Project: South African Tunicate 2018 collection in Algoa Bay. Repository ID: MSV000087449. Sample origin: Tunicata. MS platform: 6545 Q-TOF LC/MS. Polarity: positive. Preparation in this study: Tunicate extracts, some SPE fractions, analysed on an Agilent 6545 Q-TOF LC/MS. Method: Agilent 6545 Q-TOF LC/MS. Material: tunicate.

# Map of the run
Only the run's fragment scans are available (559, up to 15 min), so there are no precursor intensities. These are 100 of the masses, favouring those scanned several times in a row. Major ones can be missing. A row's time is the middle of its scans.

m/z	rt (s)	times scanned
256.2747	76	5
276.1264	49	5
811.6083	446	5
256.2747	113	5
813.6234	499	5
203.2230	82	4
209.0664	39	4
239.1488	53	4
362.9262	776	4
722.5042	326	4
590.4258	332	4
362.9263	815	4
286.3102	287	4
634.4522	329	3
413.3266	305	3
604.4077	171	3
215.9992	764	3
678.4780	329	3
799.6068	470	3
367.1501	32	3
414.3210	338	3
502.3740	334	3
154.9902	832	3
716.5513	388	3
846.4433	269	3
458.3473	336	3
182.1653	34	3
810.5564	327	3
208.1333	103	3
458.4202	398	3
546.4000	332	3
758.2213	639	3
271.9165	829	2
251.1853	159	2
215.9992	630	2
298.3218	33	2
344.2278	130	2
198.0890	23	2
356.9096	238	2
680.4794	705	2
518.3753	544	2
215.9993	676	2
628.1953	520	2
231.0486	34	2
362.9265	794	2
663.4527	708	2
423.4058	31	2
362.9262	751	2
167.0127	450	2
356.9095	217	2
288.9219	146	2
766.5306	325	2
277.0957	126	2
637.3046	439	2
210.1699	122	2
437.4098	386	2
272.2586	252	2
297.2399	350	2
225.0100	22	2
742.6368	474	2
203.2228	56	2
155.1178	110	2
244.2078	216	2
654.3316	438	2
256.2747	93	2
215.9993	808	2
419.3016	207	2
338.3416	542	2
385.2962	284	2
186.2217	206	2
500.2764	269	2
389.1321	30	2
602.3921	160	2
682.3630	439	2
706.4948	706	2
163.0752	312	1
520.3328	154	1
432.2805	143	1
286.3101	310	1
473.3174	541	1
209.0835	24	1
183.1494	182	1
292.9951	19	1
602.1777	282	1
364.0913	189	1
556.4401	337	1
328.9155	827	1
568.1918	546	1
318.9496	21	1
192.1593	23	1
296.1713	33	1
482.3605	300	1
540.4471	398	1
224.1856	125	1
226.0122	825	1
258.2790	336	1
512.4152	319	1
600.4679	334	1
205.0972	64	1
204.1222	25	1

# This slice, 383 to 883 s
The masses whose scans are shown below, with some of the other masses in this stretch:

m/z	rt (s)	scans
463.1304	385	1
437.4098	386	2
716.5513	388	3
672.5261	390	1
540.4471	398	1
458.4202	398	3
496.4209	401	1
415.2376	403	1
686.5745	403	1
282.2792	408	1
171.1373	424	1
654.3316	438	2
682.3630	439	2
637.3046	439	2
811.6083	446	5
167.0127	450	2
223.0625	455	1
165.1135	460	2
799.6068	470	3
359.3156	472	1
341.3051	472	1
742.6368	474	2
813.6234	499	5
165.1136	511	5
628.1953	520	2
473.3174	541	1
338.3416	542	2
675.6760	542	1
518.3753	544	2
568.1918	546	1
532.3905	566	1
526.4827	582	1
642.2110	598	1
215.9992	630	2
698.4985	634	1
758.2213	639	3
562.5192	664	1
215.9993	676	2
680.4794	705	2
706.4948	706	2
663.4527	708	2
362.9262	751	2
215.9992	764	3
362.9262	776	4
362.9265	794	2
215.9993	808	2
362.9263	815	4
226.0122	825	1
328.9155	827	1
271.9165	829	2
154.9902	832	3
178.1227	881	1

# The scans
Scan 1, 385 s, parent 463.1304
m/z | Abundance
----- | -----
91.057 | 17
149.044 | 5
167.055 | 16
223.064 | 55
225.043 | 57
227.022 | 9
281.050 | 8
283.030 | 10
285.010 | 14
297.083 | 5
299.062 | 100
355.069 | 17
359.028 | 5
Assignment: Reads as siloxane background ion.

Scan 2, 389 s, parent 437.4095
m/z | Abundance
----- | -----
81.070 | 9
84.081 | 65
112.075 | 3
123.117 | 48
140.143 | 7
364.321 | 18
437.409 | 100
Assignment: Likely formula C27H52N2O2 ([M+H]+, ion C27H53N2O2+).
Peaks: 81.070 = C6H9+; 84.081 = C5H10N+; 112.075 = C6H10NO+; 123.117 = C9H15+; 140.143 = C9H18N+; 364.321 = C23H42NO2+ loss of C4H11N; 437.409 = C27H53N2O2+ precursor
Ranked candidates for C27H52N2O2 [M+H]+: 0.13 CCCCCCCCCCCCCCCCC(=O)C(=O)NC1CC(C)(C)NC(C)(C)C1 (in silico); 0.07 CCCCCCC(O)CC=CCCCCCCCC(=O)NC1CC(C)(C)NC(C)(C)C1 (in silico); 0.80 other

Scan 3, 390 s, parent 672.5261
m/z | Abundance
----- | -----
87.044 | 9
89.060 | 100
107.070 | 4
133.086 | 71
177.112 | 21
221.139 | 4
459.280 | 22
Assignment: Likely formula C34H70O11 ([M+NH4]+, ion C34H74NO11+). Class: Organooxygen compounds.
Peaks: 87.044 = C4H7O2+; 89.060 = C4H9O2+; 107.070 = C4H11O3+; 133.086 = C6H13O3+; 177.112 = C8H17O4+; 221.139 = C10H21O5+; 459.280 = C20H43O11+
Ranked candidates for C34H70O11 [M+NH4]+: 0.28 CCCCCCCCCCCCCCOCCOCCOCCOCCOCCOCCOCCOCCOCCOCCO; 0.05 CCCCCCCCCCCCC(C)OCCOCCOCCOCCOCCOCCOCCOCCOCCOCCO (in silico); 0.67 other

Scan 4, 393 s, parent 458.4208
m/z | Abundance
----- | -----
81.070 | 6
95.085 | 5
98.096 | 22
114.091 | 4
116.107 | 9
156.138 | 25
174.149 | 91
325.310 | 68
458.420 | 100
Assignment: Ion formula C27H56NO4+; adduct and structure open. Class: Fatty Acyls.
Peaks: 81.070 = C6H9+; 95.085 = C7H11+; 98.096 = C6H12N+; 114.091 = C6H12NO+; 116.107 = C6H14NO+; 156.138 = C9H18NO+; 174.149 = C9H20NO2+; 325.310 = C21H41O2+; 458.420 = C27H56NO4+ precursor

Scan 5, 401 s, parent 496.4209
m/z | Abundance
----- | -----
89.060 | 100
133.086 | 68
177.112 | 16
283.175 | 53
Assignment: Likely formula C26H54O7 ([M+NH4]+, ion C26H58NO7+). Class: Organooxygen compounds.
Peaks: 283.175 = C12H27O7+

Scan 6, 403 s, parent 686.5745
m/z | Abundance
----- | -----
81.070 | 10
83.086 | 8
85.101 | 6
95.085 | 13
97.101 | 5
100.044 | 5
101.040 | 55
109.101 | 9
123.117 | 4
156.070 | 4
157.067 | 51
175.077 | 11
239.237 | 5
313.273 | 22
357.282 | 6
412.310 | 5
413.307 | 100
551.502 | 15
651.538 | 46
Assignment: DG 16:0_24:6, C43H72O5, [M+NH4]+; diacylglycerol by its class-specific fragments.
Peaks: 81.070 = C6H9+; 83.086 = C6H11+; 85.101 = C6H13+; 95.085 = C7H11+; 97.101 = C7H13+; 109.101 = C8H13+; 123.117 = C9H15+; 239.237 = C16H31O+; 313.273 = C19H37O3+; 551.502 = C35H67O4+

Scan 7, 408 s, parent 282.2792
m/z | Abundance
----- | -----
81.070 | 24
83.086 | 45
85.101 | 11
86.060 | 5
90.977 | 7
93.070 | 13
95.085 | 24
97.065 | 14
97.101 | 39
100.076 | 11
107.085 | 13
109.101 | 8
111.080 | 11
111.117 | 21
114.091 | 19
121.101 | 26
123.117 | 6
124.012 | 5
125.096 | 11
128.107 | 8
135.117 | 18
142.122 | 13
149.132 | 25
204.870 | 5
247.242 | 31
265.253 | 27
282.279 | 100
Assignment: [M+H]+ of C18H35NO. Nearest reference: FA 18:1 amide; the fit is partial. (fatty acid amide).
Peaks: 81.070 = C6H9+; 83.086 = C6H11+; 85.101 = C6H13+; 86.060 = C4H8NO+; 95.085 = C7H11+; 97.065 = C6H9O+; 97.101 = C7H13+; 100.076 = C5H10NO+; 107.085 = C8H11+; 109.101 = C8H13+; 111.080 = C7H11O+; 111.117 = C8H15+; 114.091 = C6H12NO+; 121.101 = C9H13+; 123.117 = C9H15+; 125.096 = C8H13O+; 128.107 = C7H14NO+; 135.117 = C10H15+; 142.122 = C8H16NO+; 149.132 = C11H17+; 247.242 = C18H31+ loss of H2O + NH3; 265.253 = C18H33O+ loss of NH3; 282.279 = C18H36NO+ precursor

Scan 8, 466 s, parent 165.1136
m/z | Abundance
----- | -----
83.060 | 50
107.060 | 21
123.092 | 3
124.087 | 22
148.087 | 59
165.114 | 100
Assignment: Ion formula C8H13N4+; adduct and structure open.
Peaks: 83.060 = C4H7N2+ loss of C4H6N2; 107.060 = C6H7N2+ loss of C2H6N2; 123.092 = C7H11N2+ loss of CH2N2; 124.087 = C6H10N3+ loss of C2H3N; 148.087 = C8H10N3+ loss of NH3; 165.114 = C8H13N4+ precursor

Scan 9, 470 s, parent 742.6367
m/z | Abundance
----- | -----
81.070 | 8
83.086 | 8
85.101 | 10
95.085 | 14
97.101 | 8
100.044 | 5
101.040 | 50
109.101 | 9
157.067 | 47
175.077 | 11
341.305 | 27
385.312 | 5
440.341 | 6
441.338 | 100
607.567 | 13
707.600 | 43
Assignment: Fragments are those of a diacylglycerol. Mass fits DG 18:0_26:6, C47H80O5, as [M+NH4]+.
Peaks: 81.070 = C6H9+; 83.086 = C6H11+; 85.101 = C6H13+; 95.085 = C7H11+; 97.101 = C7H13+; 109.101 = C8H13+; 341.305 = C21H41O3+; 607.567 = C39H75O4+; 707.600 = C47H79O4+ loss of H2O + NH3

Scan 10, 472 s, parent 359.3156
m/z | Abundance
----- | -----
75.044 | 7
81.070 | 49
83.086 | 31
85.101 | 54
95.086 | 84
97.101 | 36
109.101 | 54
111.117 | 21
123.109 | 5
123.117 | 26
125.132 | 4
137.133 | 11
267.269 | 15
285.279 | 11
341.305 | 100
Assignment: Tentative: MG 18:0 (C21H42O4, [M+H]+). Class: monoacylglycerol.
Peaks: 75.044 = C3H7O2+; 81.070 = C6H9+; 83.086 = C6H11+; 85.101 = C6H13+; 95.086 = C7H11+; 97.101 = C7H13+; 109.101 = C8H13+; 111.117 = C8H15+; 123.117 = C9H15+; 125.132 = C9H17+; 137.133 = C10H17+; 267.269 = C18H35O+ loss of C3H8O3; 285.279 = C18H37O2+ loss of C3H6O2; 341.305 = C21H41O3+ loss of H2O

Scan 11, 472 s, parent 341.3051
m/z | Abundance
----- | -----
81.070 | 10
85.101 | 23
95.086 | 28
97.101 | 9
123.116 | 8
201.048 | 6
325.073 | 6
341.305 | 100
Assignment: Comes out with scan 10, and the two masses fit one molecule, C21H42O4, as [M+H]+ there and [M+H-H2O]+ here. The ion is then C21H41O3+.
Peaks: 81.070 = C6H9+; 85.101 = C6H13+; 95.086 = C7H11+; 97.101 = C7H13+; 123.116 = C9H15+; 341.305 = C21H41O3+ precursor

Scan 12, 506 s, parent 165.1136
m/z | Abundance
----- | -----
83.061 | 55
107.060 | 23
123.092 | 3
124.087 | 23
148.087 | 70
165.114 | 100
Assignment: Ion formula C8H13N4+; adduct and structure open.
Peaks: 83.061 = C4H7N2+ loss of C4H6N2; 107.060 = C6H7N2+ loss of C2H6N2; 123.092 = C7H11N2+ loss of CH2N2; 124.087 = C6H10N3+ loss of C2H3N; 148.087 = C8H10N3+ loss of NH3; 165.114 = C8H13N4+ precursor

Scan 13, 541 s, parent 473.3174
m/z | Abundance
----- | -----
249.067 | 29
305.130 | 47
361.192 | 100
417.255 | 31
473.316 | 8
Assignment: Likely formula C29H45O3P ([M+H]+, ion C29H46O3P+). Class: Benzene and substituted derivatives.
Peaks: 249.067 = C13H14O3P+; 305.130 = C17H22O3P+; 361.192 = C21H30O3P+; 417.255 = C25H38O3P+ loss of C4H8; 473.316 = C29H46O3P+ precursor
Ranked candidates for C29H45O3P [M+H]+: 0.25 CC(C)(C)c1ccc(OP(C)(=O)Oc2ccc(C(C)(C)C)cc2C(C)(C)C)c(C(C)(C)C)c1; 0.14 bis(2,4-ditert-butylphenyl) methyl phosphite, COP(Oc1ccc(C(C)(C)C)cc1C(C)(C)C)Oc1ccc(C(C)(C)C)cc1C(C)(C)C; 0.11 Cc1cc(C(C)(C)C)c(OP(O)Oc2ccc(C(C)(C)C)cc2C(C)(C)C)c(C(C)(C)C)c1; 0.50 other

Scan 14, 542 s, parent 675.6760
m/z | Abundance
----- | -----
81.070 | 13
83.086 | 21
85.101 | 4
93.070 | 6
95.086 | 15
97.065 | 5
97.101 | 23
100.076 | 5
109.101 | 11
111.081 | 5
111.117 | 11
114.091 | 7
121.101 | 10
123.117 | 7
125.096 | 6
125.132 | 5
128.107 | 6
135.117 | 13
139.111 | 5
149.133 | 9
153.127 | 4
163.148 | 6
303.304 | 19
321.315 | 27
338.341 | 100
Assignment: Ion formula C44H87N2O2+; adduct and structure open. Class: Fatty Acyls.
Peaks: 81.070 = C6H9+; 83.086 = C6H11+; 85.101 = C6H13+; 93.070 = C7H9+; 95.086 = C7H11+; 97.065 = C6H9O+; 97.101 = C7H13+; 100.076 = C5H10NO+; 109.101 = C8H13+; 111.081 = C7H11O+; 111.117 = C8H15+; 114.091 = C6H12NO+; 121.101 = C9H13+; 123.117 = C9H15+; 125.096 = C8H13O+; 125.132 = C9H17+; 128.107 = C7H14NO+; 135.117 = C10H15+; 139.111 = C9H15O+; 149.133 = C11H17+; 153.127 = C10H17O+; 163.148 = C12H19+; 303.304 = C22H39+; 321.315 = C22H41O+; 338.341 = C22H44NO+

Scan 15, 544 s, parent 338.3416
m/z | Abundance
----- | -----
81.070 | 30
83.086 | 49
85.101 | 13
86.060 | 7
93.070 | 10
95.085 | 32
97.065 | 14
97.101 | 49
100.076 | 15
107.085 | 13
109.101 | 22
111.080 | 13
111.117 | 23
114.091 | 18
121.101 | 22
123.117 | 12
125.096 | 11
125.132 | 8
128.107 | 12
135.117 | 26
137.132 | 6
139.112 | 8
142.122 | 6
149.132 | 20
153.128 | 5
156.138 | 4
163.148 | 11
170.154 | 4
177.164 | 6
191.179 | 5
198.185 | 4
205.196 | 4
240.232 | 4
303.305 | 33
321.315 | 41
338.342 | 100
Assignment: Ion formula C22H44NO+; adduct and structure open. Class: Fatty Acyls. Possibly formed in the source.
Peaks: 81.070 = C6H9+; 83.086 = C6H11+; 85.101 = C6H13+; 86.060 = C4H8NO+; 93.070 = C7H9+; 95.085 = C7H11+; 97.065 = C6H9O+; 97.101 = C7H13+; 100.076 = C5H10NO+; 107.085 = C8H11+; 109.101 = C8H13+; 111.080 = C7H11O+; 111.117 = C8H15+; 114.091 = C6H12NO+; 121.101 = C9H13+; 123.117 = C9H15+; 125.096 = C8H13O+; 125.132 = C9H17+; 128.107 = C7H14NO+; 135.117 = C10H15+; 137.132 = C10H17+; 139.112 = C9H15O+; 142.122 = C8H16NO+; 149.132 = C11H17+; 153.128 = C10H17O+; 156.138 = C9H18NO+; 163.148 = C12H19+; 170.154 = C10H20NO+; 177.164 = C13H21+; 198.185 = C12H24NO+; 240.232 = C15H30NO+ loss of C7H14; 303.305 = C22H39+ loss of H2O + NH3; 321.315 = C22H41O+ loss of NH3; 338.342 = C22H44NO+ precursor

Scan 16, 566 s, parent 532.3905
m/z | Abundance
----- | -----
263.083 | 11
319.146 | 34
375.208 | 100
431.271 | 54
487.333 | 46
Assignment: Ion formula C32H55NO3P+; adduct and structure open. Class: Benzene and substituted derivatives.
Peaks: 263.083 = C14H16O3P+; 319.146 = C18H24O3P+; 375.208 = C22H32O3P+; 431.271 = C26H40O3P+; 487.333 = C30H48O3P+ loss of C2H7N

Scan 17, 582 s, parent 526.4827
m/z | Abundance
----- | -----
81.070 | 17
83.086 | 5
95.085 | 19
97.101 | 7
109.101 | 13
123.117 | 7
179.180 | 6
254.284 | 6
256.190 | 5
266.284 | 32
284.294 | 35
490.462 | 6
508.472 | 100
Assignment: Ion formula C32H64NO4+; adduct and structure open. Class: Sphingolipids.
Peaks: 81.070 = C6H9+; 83.086 = C6H11+; 95.085 = C7H11+; 97.101 = C7H13+; 109.101 = C8H13+; 123.117 = C9H15+; 179.180 = C13H23+; 254.284 = C17H36N+; 256.190 = C14H26NO3+; 266.284 = C18H36N+; 284.294 = C18H38NO+; 490.462 = C32H60NO2+ loss of 2 H2O; 508.472 = C32H62NO3+ loss of H2O

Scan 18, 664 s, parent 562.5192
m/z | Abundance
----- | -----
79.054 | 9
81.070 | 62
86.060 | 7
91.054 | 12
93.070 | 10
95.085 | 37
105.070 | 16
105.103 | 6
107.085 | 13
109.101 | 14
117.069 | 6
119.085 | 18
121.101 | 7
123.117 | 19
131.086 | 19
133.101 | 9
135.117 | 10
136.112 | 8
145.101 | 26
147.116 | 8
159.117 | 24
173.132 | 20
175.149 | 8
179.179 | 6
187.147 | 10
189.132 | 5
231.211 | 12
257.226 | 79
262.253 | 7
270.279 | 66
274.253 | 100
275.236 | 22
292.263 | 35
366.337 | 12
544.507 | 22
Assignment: Lipid Cer 36:3;O2 (C36H67NO3, [M+H]+); chains and positions are not fixed.
Peaks: 79.054 = C6H7+; 81.070 = C6H9+; 86.060 = C4H8NO+; 91.054 = C7H7+; 93.070 = C7H9+; 95.085 = C7H11+; 105.070 = C8H9+; 107.085 = C8H11+; 109.101 = C8H13+; 117.069 = C9H9+; 119.085 = C9H11+; 121.101 = C9H13+; 123.117 = C9H15+; 131.086 = C10H11+; 133.101 = C10H13+; 135.117 = C10H15+; 136.112 = C9H14N+; 145.101 = C11H13+; 147.116 = C11H15+; 159.117 = C12H15+; 173.132 = C13H17+; 175.149 = C13H19+; 179.179 = C13H23+; 187.147 = C14H19+; 231.211 = C17H27+; 257.226 = C19H29+; 262.253 = C18H32N+; 270.279 = C17H36NO+; 274.253 = C19H32N+; 275.236 = C19H31O+; 292.263 = C19H34NO+; 366.337 = C23H44NO2+; 544.507 = C36H66NO2+ loss of H2O

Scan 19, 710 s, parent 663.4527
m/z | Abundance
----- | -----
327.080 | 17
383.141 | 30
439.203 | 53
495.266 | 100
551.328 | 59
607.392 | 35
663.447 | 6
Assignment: Level 2: Tris(2,4-di-tert-butylphenyl)phosphate | C42H63O4P | [M+H]+ | CC(C)(C)c1ccc(OP(=O)(Oc2ccc(C(C)(C)C)cc2C(C)(C)C)Oc2ccc(C(C)(C)C)cc2C(C)(C)C)c(C(C)(C)C)c1. Class: Organic phosphoric acids and derivatives.
Peaks: 383.141 = C22H24O4P+; 439.203 = C26H32O4P+; 495.266 = C30H40O4P+; 551.328 = C34H48O4P+; 607.392 = C38H56O4P+ loss of C4H8; 663.447 = C42H64O4P+ precursor

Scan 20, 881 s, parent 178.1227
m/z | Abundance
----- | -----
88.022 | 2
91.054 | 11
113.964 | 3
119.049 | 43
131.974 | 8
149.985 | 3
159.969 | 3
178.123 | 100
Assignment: Ion formula C11H16NO+; adduct and structure open.
Peaks: 91.054 = C7H7+ loss of C4H9NO; 119.049 = C8H7O+ loss of C3H9N; 178.123 = C11H16NO+ precursor
Ranked candidates for C11H16NO [M]+: 0.12 [(E)-2-(4-hydroxyphenyl)ethenyl]-trimethylazanium, C[N+](C)(C)C=Cc1ccc(O)cc1; 0.10 trimethyl(phenacyl)azanium, C[N+](C)(C)CC(=O)c1ccccc1; 0.06 trimethyl-(4-methylbenzoyl)azanium, Cc1ccc(C(=O)[N+](C)(C)C)cc1; 0.05 (2-formylphenyl)methyl-trimethylazanium, C[N+](C)(C)Cc1ccccc1C=O; 0.67 other

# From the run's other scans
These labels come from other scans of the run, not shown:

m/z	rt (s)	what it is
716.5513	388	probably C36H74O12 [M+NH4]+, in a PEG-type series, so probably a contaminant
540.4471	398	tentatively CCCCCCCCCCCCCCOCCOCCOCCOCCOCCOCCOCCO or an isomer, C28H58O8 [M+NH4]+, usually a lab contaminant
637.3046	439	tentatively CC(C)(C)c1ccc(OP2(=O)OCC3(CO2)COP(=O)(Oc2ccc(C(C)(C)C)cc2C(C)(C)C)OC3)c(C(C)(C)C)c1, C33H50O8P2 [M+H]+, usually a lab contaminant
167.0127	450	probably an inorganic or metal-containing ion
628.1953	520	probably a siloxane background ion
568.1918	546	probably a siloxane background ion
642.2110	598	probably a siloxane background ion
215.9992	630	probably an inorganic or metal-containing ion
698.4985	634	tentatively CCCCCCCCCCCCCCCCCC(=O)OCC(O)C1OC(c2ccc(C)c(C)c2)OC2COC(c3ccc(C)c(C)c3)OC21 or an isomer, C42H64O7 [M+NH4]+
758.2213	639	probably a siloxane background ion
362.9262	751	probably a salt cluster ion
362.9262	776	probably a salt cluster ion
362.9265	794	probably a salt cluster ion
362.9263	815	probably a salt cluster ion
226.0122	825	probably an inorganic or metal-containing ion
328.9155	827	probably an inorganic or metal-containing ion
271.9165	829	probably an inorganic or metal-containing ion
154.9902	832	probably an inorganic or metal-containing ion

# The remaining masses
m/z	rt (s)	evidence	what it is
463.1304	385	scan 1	probably a siloxane background ion
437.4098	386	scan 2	probably C27H52N2O2 [M+H]+
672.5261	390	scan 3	probably C34H70O11 [M+NH4]+, in a PEG-type series, so probably a contaminant
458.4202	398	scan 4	C27H56NO4+
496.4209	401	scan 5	probably C26H54O7 [M+NH4]+, in a PEG-type series, so probably a contaminant
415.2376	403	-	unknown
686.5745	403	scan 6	DG 16:0_24:6, C43H72O5 [M+NH4]+
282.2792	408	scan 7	tentatively FA 18:1 amide or an isomer, C18H35NO [M+H]+, usually a lab contaminant
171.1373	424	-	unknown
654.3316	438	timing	probably [M+NH4]+ of the molecule that gives 637.3046 (C33H50O8P2), usually a lab contaminant
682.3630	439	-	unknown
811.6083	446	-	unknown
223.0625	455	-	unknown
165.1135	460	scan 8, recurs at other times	C8H13N4+ (perhaps background, or a peak's tail)
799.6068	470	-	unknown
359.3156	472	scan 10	tentatively MG 18:0 or an isomer, C21H42O4 [M+H]+
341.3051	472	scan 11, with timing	probably [M+H-H2O]+ of the molecule that gives 359.3156 (tentatively MG 18:0 or an isomer)
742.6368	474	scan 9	DG 18:0_26:6, C47H80O5 [M+NH4]+
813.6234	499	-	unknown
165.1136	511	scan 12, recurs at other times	C8H13N4+ (perhaps background, or a peak's tail)
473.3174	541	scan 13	probably C29H45O3P [M+H]+
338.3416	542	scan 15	C22H44NO+
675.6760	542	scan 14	C44H87N2O2+
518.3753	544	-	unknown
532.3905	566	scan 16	C32H55NO3P+
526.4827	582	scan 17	C32H64NO4+
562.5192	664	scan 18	Cer 36:3;O2, C36H67NO3 [M+H]+
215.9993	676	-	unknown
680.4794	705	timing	probably [M+NH4]+ of the molecule that gives 663.4527 (putatively Tris(2,4-di-tert-butylphenyl)phosphate), usually a lab contaminant
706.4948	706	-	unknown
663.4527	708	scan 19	putatively Tris(2,4-di-tert-butylphenyl)phosphate, C42H63O4P [M+H]+, usually a lab contaminant
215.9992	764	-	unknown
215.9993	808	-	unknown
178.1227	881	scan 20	C11H16NO+

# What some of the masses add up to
- At 439 s, 2 masses probably come from one molecule, tentatively CC(C)(C)c1ccc(OP2(=O)OCC3(CO2)COP(=O)(Oc2ccc(C(C)(C)C)cc2C(C)(C)C)OC3)c(C(C)(C)C)c1 (C33H50O8P2), usually a lab contaminant: 637.3046 [M+H]+ and 654.3316 [M+NH4]+.
- At 472 s, 2 masses probably come from one molecule, tentatively MG 18:0 or an isomer (C21H42O4): 359.3156 [M+H]+ and 341.3051 [M+H-H2O]+.
- At 708 s, 2 masses probably come from one molecule, putatively Tris(2,4-di-tert-butylphenyl)phosphate (C42H63O4P), usually a lab contaminant: 663.4527 [M+H]+ and 680.4794 [M+NH4]+.